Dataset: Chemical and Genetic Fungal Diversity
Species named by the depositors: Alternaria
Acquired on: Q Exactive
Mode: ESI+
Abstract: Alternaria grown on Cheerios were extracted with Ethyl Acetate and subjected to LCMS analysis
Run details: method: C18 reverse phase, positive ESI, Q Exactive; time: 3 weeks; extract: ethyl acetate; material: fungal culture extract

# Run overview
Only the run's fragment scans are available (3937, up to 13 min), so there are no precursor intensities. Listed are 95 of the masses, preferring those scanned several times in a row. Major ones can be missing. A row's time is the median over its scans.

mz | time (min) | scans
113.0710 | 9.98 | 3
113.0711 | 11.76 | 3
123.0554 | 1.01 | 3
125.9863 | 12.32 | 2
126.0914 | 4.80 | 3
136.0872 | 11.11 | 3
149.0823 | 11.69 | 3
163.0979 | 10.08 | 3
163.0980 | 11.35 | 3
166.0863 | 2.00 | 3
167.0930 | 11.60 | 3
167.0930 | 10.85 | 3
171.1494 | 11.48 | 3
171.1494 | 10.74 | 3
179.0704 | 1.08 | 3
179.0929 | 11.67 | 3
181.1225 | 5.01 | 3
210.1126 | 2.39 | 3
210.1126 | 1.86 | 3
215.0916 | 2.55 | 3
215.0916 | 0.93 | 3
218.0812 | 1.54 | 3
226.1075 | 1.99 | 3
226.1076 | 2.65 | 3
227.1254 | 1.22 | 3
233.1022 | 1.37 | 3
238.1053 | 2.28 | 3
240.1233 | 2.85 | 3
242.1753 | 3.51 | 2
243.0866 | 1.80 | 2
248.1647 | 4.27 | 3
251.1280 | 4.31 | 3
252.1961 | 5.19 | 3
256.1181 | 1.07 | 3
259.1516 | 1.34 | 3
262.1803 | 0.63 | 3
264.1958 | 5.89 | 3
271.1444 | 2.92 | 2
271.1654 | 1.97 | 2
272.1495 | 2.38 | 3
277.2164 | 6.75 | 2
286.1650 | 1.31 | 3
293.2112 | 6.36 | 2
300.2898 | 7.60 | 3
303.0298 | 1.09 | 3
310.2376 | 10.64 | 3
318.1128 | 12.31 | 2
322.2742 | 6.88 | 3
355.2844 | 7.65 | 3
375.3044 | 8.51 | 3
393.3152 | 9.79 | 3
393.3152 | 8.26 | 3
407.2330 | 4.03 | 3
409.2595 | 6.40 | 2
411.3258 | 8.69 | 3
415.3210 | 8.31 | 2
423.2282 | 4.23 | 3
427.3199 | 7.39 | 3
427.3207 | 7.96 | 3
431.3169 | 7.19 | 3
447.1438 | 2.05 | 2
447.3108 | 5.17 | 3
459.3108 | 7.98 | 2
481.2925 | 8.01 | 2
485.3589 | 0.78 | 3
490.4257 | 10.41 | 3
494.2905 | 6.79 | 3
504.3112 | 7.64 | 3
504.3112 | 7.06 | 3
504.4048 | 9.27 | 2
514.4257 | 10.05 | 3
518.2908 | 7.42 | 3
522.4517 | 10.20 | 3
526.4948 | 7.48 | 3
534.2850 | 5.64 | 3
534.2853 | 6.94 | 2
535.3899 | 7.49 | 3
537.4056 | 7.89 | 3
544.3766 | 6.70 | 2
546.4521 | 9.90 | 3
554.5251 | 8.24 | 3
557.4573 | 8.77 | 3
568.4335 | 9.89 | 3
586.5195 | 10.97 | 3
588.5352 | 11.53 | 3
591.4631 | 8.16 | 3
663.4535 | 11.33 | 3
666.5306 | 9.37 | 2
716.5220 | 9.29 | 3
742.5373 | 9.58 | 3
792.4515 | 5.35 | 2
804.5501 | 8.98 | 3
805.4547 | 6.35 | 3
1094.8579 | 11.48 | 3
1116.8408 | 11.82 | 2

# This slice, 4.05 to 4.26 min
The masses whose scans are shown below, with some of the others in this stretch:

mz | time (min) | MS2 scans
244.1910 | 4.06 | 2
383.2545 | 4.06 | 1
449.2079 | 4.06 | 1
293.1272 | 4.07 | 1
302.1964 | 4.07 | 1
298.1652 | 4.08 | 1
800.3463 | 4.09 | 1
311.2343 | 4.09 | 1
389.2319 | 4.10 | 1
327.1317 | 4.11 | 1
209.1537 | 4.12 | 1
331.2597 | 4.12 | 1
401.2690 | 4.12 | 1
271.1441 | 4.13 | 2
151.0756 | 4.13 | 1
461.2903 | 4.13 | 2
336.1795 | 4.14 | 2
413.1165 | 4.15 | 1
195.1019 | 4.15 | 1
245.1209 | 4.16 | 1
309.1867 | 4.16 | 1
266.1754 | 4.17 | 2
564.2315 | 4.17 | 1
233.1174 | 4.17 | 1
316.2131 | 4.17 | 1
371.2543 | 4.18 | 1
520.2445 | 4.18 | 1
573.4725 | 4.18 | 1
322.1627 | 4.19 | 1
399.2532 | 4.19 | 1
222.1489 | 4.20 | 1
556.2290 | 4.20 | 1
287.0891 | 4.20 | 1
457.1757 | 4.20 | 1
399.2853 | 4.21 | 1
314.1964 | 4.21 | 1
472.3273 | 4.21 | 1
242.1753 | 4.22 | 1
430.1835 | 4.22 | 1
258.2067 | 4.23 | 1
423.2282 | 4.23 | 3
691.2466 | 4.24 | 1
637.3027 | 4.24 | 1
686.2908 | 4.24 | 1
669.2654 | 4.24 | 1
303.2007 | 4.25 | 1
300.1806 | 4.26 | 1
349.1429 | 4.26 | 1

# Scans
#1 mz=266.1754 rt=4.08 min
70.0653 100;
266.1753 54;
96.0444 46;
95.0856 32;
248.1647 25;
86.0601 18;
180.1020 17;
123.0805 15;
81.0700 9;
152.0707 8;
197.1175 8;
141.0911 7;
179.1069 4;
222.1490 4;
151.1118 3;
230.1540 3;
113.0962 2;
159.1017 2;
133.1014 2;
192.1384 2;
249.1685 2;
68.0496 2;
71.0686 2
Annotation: Ion formula C15H24NO3+; adduct and structure open. (p = 0.99). Likely class: Organooxygen compounds.
Fragment ions:
  266.1753 C15H24NO3+ (precursor)
  248.1647 C15H22NO2+ loss of H2O
  197.1175 C11H17O3+ loss of C4H7N
  180.1020 C10H14NO2+ loss of C5H10O
  179.1069 C11H15O2+ loss of C4H9NO
  152.0707 C8H10NO2+
  141.0911 C8H13O2+
  123.0805 C8H11O+
  96.0444 C5H6NO+
  95.0856 C7H11+
  86.0601 C4H8NO+
  81.0700 C6H9+
  70.0653 C4H8N+

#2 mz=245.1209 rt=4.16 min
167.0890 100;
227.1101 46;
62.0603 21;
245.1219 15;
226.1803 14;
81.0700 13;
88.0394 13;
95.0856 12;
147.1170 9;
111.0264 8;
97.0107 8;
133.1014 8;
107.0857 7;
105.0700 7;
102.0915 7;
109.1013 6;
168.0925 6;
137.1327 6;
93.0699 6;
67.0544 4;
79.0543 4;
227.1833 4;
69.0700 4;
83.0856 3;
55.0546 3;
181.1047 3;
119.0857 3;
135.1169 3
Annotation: Ion formula C12H21O3S+; adduct and structure open. (p = 0.99).
Fragment ions:
  245.1219 C12H21O3S+ (precursor)
  227.1101 C12H19O2S+ loss of H2O
  167.0890 C10H15S+ loss of C2H6O3
  147.1170 C11H15+
  137.1327 C10H17+
  133.1014 C10H13+
  111.0264 C6H7S+
  109.1013 C8H13+
  107.0857 C8H11+
  105.0700 C8H9+
  97.0107 C5H5S+
  95.0856 C7H11+
  93.0699 C7H9+
  81.0700 C6H9+
  67.0544 C5H7+

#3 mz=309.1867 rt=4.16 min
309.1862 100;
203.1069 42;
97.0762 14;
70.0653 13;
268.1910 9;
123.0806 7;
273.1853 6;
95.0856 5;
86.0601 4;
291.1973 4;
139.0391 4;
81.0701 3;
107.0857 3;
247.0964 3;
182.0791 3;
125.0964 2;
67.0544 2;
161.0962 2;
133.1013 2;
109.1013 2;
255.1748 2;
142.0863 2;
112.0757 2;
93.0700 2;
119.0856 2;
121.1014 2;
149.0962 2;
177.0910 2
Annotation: Low-mass fragments fit 133.1013 C10H13+, 125.0964 C8H13O+, 123.0806 C8H11O+, 119.0856 C9H11+, 109.1013 C8H13+, 107.0857 C8H11+, 97.0762 C5H9N2+, 95.0856 C7H11+, 93.0700 C7H9+, 86.0601 C4H8NO+, 81.0701 C6H9+, 70.0653 C4H8N+, 67.0544 C5H7+.

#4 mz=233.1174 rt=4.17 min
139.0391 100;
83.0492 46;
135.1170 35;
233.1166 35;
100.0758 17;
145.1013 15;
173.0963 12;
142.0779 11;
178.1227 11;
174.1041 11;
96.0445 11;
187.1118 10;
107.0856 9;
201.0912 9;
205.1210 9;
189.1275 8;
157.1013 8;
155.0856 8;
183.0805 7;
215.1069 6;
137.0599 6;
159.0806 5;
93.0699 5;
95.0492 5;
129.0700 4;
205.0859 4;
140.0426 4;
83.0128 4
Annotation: Ion formula C14H17O3+; adduct and structure open. (p = 1.00).
Fragment ions:
  233.1166 C14H17O3+ (precursor)
  215.1069 C14H15O2+ loss of H2O
  205.0859 C12H13O3+ loss of C2H4
  201.0912 C13H13O2+ loss of CH4O
  189.1275 C13H17O+ loss of CO2
  187.1118 C13H15O+ loss of CH2O2
  183.0805 C13H11O+
  174.1041 C12H14O+•
  173.0963 C12H13O+ loss of C2H4O2
  159.0806 C11H11O+ loss of C3H6O2
  157.1013 C12H13+ loss of C2H4O3
  155.0856 C12H11+ loss of C2H6O3
  145.1013 C11H13+ loss of C3H4O3
  142.0779 C11H10+•
  139.0391 C7H7O3+ loss of C7H10
  137.0599 C8H9O2+ loss of C6H8O
  135.1170 C10H15+ loss of C4H2O3
  129.0700 C10H9+
  107.0856 C8H11+
  95.0492 C6H7O+
  93.0699 C7H9+
  83.0492 C5H7O+
  83.0128 C4H3O2+

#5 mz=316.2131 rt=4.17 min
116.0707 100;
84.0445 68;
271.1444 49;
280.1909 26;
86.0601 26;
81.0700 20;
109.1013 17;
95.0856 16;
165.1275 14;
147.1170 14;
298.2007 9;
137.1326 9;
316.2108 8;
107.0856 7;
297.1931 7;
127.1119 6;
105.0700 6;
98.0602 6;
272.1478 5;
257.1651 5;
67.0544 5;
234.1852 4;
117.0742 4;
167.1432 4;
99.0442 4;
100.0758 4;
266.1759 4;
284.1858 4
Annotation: Best ion formula, uncertain: C16H30NO5+. (p = 0.60).
Fragment ions:
  316.2108 C16H30NO5+ (precursor)
  298.2007 C16H28NO4+ loss of H2O
  280.1909 C16H26NO3+ loss of 2 H2O
  234.1852 C15H24NO+
  167.1432 C11H19O+
  165.1275 C11H17O+
  147.1170 C11H15+
  137.1326 C10H17+
  127.1119 C8H15O+
  116.0707 C5H10NO2+
  109.1013 C8H13+
  107.0856 C8H11+
  105.0700 C8H9+
  98.0602 C5H8NO+
  95.0856 C7H11+
  86.0601 C4H8NO+
  84.0445 C4H6NO+
  81.0700 C6H9+
  67.0544 C5H7+

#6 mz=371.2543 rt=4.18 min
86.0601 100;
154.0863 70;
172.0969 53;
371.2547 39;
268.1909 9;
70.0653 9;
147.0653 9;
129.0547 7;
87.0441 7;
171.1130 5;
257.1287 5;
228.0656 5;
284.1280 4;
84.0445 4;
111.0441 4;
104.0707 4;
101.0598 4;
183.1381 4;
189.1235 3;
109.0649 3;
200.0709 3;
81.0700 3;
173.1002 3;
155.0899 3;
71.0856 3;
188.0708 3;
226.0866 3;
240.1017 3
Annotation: Best ion formula, uncertain: C19H35N2O5+. (p = 0.87).
Fragment ions:
  371.2547 C19H35N2O5+ (precursor)
  268.1909 C15H26NO3+
  172.0969 C8H14NO3+
  171.1130 C8H15N2O2+
  154.0863 C8H12NO2+
  147.0653 C6H11O4+
  129.0547 C6H9O3+
  111.0441 C6H7O2+
  104.0707 C4H10NO2+
  101.0598 C5H9O2+
  87.0441 C4H7O2+
  86.0601 C4H8NO+
  84.0445 C4H6NO+
  70.0653 C4H8N+

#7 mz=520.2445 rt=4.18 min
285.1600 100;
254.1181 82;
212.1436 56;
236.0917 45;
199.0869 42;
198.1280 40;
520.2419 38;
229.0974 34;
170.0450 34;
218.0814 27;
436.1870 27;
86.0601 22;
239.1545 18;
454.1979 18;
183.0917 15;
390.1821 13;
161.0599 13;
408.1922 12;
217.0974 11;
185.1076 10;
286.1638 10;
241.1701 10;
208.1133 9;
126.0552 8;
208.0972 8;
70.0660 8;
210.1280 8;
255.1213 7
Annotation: Ion C29H34N3O6+, likely [M+H]+ of C29H33N3O6; structure open. (p = 0.79).
Fragment ions:
  520.2419 C29H34N3O6+ (precursor)
  454.1979 C24H28N3O6+ loss of C5H6
  436.1870 C24H26N3O5+ loss of C5H8O
  408.1922 C23H26N3O4+
  390.1821 C23H24N3O3+
  285.1600 C17H21N2O2+
  254.1181 C16H16NO2+
  241.1701 C16H21N2+
  239.1545 C16H19N2+
  236.0917 C12H14NO4+
  229.0974 C13H13N2O2+
  218.0814 C12H12NO3+
  217.0974 C12H13N2O2+
  212.1436 C15H18N+
  210.1280 C15H16N+
  208.0972 C11H14NO3+
  199.0869 C12H11N2O+
  198.1280 C14H16N+
  185.1076 C12H13N2+
  183.0917 C12H11N2+
  170.0450 C7H8NO4+
  161.0599 C10H9O2+
  126.0552 C6H8NO2+
  86.0601 C4H8NO+
  70.0660 C4H8N+

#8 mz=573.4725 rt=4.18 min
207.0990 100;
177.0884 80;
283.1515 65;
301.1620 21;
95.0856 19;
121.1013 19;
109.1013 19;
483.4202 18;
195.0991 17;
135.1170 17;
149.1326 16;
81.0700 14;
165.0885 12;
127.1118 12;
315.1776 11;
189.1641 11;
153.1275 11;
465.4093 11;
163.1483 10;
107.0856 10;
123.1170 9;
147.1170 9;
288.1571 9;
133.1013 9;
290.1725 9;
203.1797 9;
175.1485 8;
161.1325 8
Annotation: Low-mass fragments fit 163.1483 C12H19+, 161.1325 C12H17+, 153.1275 C10H17O+, 149.1326 C11H17+, 147.1170 C11H15+, 135.1170 C10H15+, 133.1013 C10H13+, 127.1118 C8H15O+, 123.1170 C9H15+, 121.1013 C9H13+, 109.1013 C8H13+, 107.0856 C8H11+, 95.0856 C7H11+, 81.0700 C6H9+.

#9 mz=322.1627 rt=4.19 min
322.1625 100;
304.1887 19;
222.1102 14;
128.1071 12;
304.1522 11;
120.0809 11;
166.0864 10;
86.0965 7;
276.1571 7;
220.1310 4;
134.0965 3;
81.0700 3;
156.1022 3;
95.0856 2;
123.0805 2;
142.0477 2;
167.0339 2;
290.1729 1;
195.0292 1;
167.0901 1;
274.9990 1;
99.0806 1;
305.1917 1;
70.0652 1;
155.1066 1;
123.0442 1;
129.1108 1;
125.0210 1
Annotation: Best ion formula, uncertain: C15H25NNaO5+. This ion alone may not settle the call. (p = 0.61).
Fragment ions:
  322.1625 C15H25NNaO5+ (precursor)
  304.1522 C15H23NNaO4+ loss of H2O
  276.1571 C14H23NNaO3+ loss of CH2O2
  222.1102 C10H17NNaO3+
  220.1310 C11H19NNaO2+
  167.0339 C8H7O4+
  166.0864 C9H12NO2+
  156.1022 C8H14NO2+
  155.1066 C9H15O2+
  142.0477 C4H9NNaO3+
  134.0965 C9H12N+
  128.1071 C7H14NO+
  125.0210 C4H6NaO3+
  123.0805 C8H11O+
  123.0442 C7H7O2+
  120.0809 C8H10N+
  99.0806 C6H11O+
  95.0856 C7H11+
  86.0965 C5H12N+
  81.0700 C6H9+
  70.0652 C4H8N+

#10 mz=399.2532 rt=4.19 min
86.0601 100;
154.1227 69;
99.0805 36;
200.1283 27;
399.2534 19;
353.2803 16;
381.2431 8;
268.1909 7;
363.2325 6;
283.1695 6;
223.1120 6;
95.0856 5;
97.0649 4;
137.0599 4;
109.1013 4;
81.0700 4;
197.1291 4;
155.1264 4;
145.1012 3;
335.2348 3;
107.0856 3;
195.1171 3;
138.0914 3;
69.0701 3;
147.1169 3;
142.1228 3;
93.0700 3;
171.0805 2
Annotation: Ion formula C25H35O4+; adduct and structure open. A better scan would help confirm this. Some main peaks are unassigned, so the spectrum may be mixed.

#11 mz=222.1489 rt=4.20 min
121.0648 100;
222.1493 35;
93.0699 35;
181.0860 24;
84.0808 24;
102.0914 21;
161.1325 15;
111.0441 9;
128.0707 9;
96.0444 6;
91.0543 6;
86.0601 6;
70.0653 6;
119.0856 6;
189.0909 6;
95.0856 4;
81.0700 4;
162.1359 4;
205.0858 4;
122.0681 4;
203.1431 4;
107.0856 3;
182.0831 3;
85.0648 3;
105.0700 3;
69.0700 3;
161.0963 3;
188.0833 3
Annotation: Ion formula C13H20NO2+; adduct and structure open. (p = 0.99).
Fragment ions:
  222.1493 C13H20NO2+ (precursor)
  161.1325 C12H17+ loss of CH3NO2
  128.0707 C6H10NO2+ loss of C7H10
  121.0648 C8H9O+
  119.0856 C9H11+
  111.0441 C6H7O2+
  102.0914 C5H12NO+
  96.0444 C5H6NO+
  95.0856 C7H11+
  93.0699 C7H9+
  91.0543 C7H7+
  86.0601 C4H8NO+
  84.0808 C5H10N+
  70.0653 C4H8N+

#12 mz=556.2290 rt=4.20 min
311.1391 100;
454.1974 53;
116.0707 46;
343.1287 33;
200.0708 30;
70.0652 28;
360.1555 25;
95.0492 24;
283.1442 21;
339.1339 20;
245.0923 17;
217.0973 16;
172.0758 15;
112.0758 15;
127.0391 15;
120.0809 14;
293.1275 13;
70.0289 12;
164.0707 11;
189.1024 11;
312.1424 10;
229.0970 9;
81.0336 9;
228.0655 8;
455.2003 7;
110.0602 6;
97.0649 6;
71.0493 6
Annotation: Ion C28H34N3O9+, likely [M+H]+ of C28H33N3O9; structure open. A better scan would help confirm this. (p = 0.80).
Fragment ions:
  454.1974 C24H28N3O6+
  360.1555 C18H22N3O5+
  343.1287 C18H19N2O5+
  339.1339 C19H19N2O4+
  311.1391 C18H19N2O3+
  283.1442 C17H19N2O2+
  245.0923 C13H13N2O3+
  229.0970 C13H13N2O2+
  228.0655 C13H10NO3+
  217.0973 C12H13N2O2+
  200.0708 C12H10NO2+
  189.1024 C11H13N2O+
  172.0758 C11H10NO+
  164.0707 C9H10NO2+
  127.0391 C6H7O3+
  120.0809 C8H10N+
  116.0707 C5H10NO2+
  112.0758 C6H10NO+
  110.0602 C6H8NO+
  97.0649 C6H9O+
  95.0492 C6H7O+
  81.0336 C5H5O+
  71.0493 C4H7O+
  70.0652 C4H8N+
  70.0289 C3H4NO+

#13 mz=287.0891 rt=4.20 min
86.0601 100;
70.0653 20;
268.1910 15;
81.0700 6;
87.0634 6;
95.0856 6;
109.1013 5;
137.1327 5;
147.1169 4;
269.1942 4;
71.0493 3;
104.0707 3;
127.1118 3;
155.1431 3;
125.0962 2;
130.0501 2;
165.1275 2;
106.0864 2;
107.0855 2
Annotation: Low-mass fragments fit 109.1013 C8H13+, 95.0856 C7H11+, 86.0601 C4H8NO+, 81.0700 C6H9+, 70.0653 C4H8N+.

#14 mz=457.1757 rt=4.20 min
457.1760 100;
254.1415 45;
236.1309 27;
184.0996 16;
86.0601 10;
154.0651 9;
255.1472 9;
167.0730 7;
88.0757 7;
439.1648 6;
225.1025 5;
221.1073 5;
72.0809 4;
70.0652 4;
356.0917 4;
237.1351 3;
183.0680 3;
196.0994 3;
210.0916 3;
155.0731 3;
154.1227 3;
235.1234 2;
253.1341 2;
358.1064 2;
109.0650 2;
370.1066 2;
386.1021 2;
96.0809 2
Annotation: Neutral losses: H2O to 439.1648. Formula candidates: C27H25N2O5+, score 0.87. The first would be C27H24N2O5 as [M+H]+. Under C27H25N2O5+: assigned ions: 439.1648 C27H23N2O4+, 386.1021 C23H16NO5+, 370.1066 C23H16NO4+, 358.1064 C22H16NO4+, 356.0917 C22H14NO4+, 253.1341 C16H17N2O+, 235.1234 C16H15N2+, 225.1025 C14H13N2O+, 221.1073 C15H13N2+, 210.0916 C14H12NO+, 154.1227 C9H16NO+, 154.0651 C11H8N+, 109.0650 C7H9O+, 96.0809 C6H10N+, 88.0757 C4H10NO+, 86.0601 C4H8NO+, 72.0809 C4H10N+, 70.0652 C4H8N+.

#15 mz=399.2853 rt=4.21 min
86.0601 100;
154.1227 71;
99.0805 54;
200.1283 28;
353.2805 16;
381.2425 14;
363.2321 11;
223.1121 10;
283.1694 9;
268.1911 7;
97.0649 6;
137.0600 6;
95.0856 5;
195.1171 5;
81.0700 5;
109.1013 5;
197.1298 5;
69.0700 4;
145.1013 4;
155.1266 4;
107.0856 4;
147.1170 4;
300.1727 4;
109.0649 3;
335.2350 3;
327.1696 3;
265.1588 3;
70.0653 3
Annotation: Ion C21H39N2O5+, likely [M+H]+ of C21H38N2O5; structure open. (p = 0.85).
Fragment ions:
  353.2805 C20H37N2O3+ loss of CH2O2
  268.1911 C15H26NO3+
  200.1283 C10H18NO3+
  195.1171 C15H15+
  154.1227 C9H16NO+
  137.0600 C8H9O2+
  109.1013 C8H13+
  99.0805 C6H11O+
  97.0649 C6H9O+
  95.0856 C7H11+
  86.0601 C4H8NO+
  81.0700 C6H9+

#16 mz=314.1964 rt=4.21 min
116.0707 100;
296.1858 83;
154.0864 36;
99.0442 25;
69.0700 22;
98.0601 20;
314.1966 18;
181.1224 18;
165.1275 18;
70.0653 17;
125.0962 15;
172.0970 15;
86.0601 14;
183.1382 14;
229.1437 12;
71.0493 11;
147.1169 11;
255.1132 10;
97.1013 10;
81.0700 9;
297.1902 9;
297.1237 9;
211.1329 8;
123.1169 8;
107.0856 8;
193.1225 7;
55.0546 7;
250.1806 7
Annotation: Ion formula C16H28NO5+; adduct and structure open. (p = 1.00).
Fragment ions:
  314.1966 C16H28NO5+ (precursor)
  296.1858 C16H26NO4+ loss of H2O
  250.1806 C15H24NO2+ loss of CH2O2 + H2O
  229.1437 C12H21O4+ loss of C4H7NO
  211.1329 C12H19O3+
  193.1225 C12H17O2+
  183.1382 C11H19O2+
  181.1224 C11H17O2+
  172.0970 C8H14NO3+
  165.1275 C11H17O+
  154.0864 C8H12NO2+
  147.1169 C11H15+
  125.0962 C8H13O+
  123.1169 C9H15+
  116.0707 C5H10NO2+
  107.0856 C8H11+
  99.0442 C5H7O2+
  98.0601 C5H8NO+
  97.1013 C7H13+
  86.0601 C4H8NO+
  81.0700 C6H9+
  71.0493 C4H7O+
  70.0653 C4H8N+
  69.0700 C5H9+
  55.0546 C4H7+

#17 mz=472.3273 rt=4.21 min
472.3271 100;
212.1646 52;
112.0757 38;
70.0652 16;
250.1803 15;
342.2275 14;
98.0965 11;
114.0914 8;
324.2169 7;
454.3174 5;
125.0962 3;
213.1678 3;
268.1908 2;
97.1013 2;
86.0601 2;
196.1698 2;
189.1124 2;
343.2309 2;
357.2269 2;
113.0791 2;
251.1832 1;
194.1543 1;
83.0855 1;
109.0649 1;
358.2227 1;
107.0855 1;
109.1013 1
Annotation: Best ion formula, uncertain: C25H46NO7+. The call may need more than this one scan. (p = 0.62).
Fragment ions:
  472.3271 C25H46NO7+ (precursor)
  454.3174 C25H44NO6+ loss of H2O
  342.2275 C18H32NO5+
  324.2169 C18H30NO4+
  268.1908 C15H26NO3+
  250.1803 C15H24NO2+
  212.1646 C12H22NO2+
  125.0962 C8H13O+
  97.1013 C7H13+

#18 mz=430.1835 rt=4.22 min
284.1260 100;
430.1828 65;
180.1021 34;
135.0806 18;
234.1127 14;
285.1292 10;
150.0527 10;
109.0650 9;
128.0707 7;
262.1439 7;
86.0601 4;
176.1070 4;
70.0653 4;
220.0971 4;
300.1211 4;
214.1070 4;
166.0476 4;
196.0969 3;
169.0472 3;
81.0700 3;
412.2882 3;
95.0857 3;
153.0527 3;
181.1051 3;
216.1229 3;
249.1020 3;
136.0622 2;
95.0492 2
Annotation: Ion C21H29NNaO7+, likely [M+Na]+ of C21H29NO7; structure open. (p = 0.77).
Fragment ions:
  430.1828 C21H29NNaO7+ (precursor)
  284.1260 C15H19NNaO3+
  262.1439 C15H20NO3+
  234.1127 C13H16NO3+
  180.1021 C10H14NO2+
  176.1070 C11H14NO+
  150.0527 C6H9NNaO2+
  135.0806 C9H11O+
  128.0707 C6H10NO2+
  109.0650 C7H9O+
  86.0601 C4H8NO+
  70.0653 C4H8N+

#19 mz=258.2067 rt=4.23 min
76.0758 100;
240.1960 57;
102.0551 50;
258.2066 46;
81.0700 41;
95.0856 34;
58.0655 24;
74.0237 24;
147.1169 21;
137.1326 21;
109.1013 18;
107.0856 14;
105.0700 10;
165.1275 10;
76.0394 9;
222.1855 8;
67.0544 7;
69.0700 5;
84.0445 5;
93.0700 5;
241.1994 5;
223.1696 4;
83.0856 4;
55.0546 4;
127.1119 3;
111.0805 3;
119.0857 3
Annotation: Ion C14H28NO3+, likely [M+H]+ of C14H27NO3; structure open. (p = 0.97).
Fragment ions:
  258.2066 C14H28NO3+ (precursor)
  240.1960 C14H26NO2+ loss of H2O
  223.1696 C14H23O2+ loss of H2O + NH3
  222.1855 C14H24NO+ loss of 2 H2O
  165.1275 C11H17O+
  147.1169 C11H15+
  137.1326 C10H17+
  109.1013 C8H13+
  107.0856 C8H11+
  105.0700 C8H9+
  102.0551 C4H8NO2+
  95.0856 C7H11+
  93.0700 C7H9+
  84.0445 C4H6NO+
  83.0856 C6H11+
  81.0700 C6H9+
  76.0758 C3H10NO+
  76.0394 C2H6NO2+
  74.0237 C2H4NO2+
  69.0700 C5H9+
  67.0544 C5H7+
  58.0655 C3H8N+

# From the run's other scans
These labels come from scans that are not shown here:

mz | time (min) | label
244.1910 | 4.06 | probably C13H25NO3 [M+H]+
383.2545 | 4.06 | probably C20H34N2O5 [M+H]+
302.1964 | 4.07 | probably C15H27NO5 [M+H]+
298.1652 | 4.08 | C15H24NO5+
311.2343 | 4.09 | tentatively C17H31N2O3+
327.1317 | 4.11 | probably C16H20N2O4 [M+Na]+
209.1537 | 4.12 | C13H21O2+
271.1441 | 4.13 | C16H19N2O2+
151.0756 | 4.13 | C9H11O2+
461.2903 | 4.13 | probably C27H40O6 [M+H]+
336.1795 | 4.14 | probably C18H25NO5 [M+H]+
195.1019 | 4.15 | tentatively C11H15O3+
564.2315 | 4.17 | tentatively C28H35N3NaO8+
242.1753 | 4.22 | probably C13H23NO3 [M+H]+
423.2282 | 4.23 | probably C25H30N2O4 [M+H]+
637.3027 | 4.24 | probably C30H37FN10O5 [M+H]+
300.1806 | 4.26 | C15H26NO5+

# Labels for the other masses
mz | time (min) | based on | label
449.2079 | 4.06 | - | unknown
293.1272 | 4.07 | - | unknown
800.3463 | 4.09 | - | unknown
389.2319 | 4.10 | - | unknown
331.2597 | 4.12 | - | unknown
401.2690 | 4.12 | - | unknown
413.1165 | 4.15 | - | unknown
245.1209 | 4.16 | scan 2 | C12H21O3S+
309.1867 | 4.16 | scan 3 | unknown
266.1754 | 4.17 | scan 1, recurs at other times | C15H24NO3+ (perhaps background, or a peak's tail)
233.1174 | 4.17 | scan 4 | C14H17O3+
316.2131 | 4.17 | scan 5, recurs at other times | tentatively C16H30NO5+ (perhaps background, or a peak's tail)
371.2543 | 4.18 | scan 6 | tentatively C19H35N2O5+
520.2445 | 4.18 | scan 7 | probably C29H33N3O6 [M+H]+
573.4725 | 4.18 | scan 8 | unknown
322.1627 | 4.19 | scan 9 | tentatively C15H25NNaO5+
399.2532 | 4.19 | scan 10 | probably C25H35O4+ (the spectrum may be mixed)
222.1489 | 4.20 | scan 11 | C13H20NO2+
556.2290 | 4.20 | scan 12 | probably C28H33N3O9 [M+H]+
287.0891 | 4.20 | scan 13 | unknown
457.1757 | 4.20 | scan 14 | unknown
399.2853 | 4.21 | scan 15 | probably C21H38N2O5 [M+H]+
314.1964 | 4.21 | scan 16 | C16H28NO5+
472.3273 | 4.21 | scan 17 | tentatively C25H46NO7+
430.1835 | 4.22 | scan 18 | probably C21H29NO7 [M+Na]+
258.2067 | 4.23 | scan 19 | probably C14H27NO3 [M+H]+
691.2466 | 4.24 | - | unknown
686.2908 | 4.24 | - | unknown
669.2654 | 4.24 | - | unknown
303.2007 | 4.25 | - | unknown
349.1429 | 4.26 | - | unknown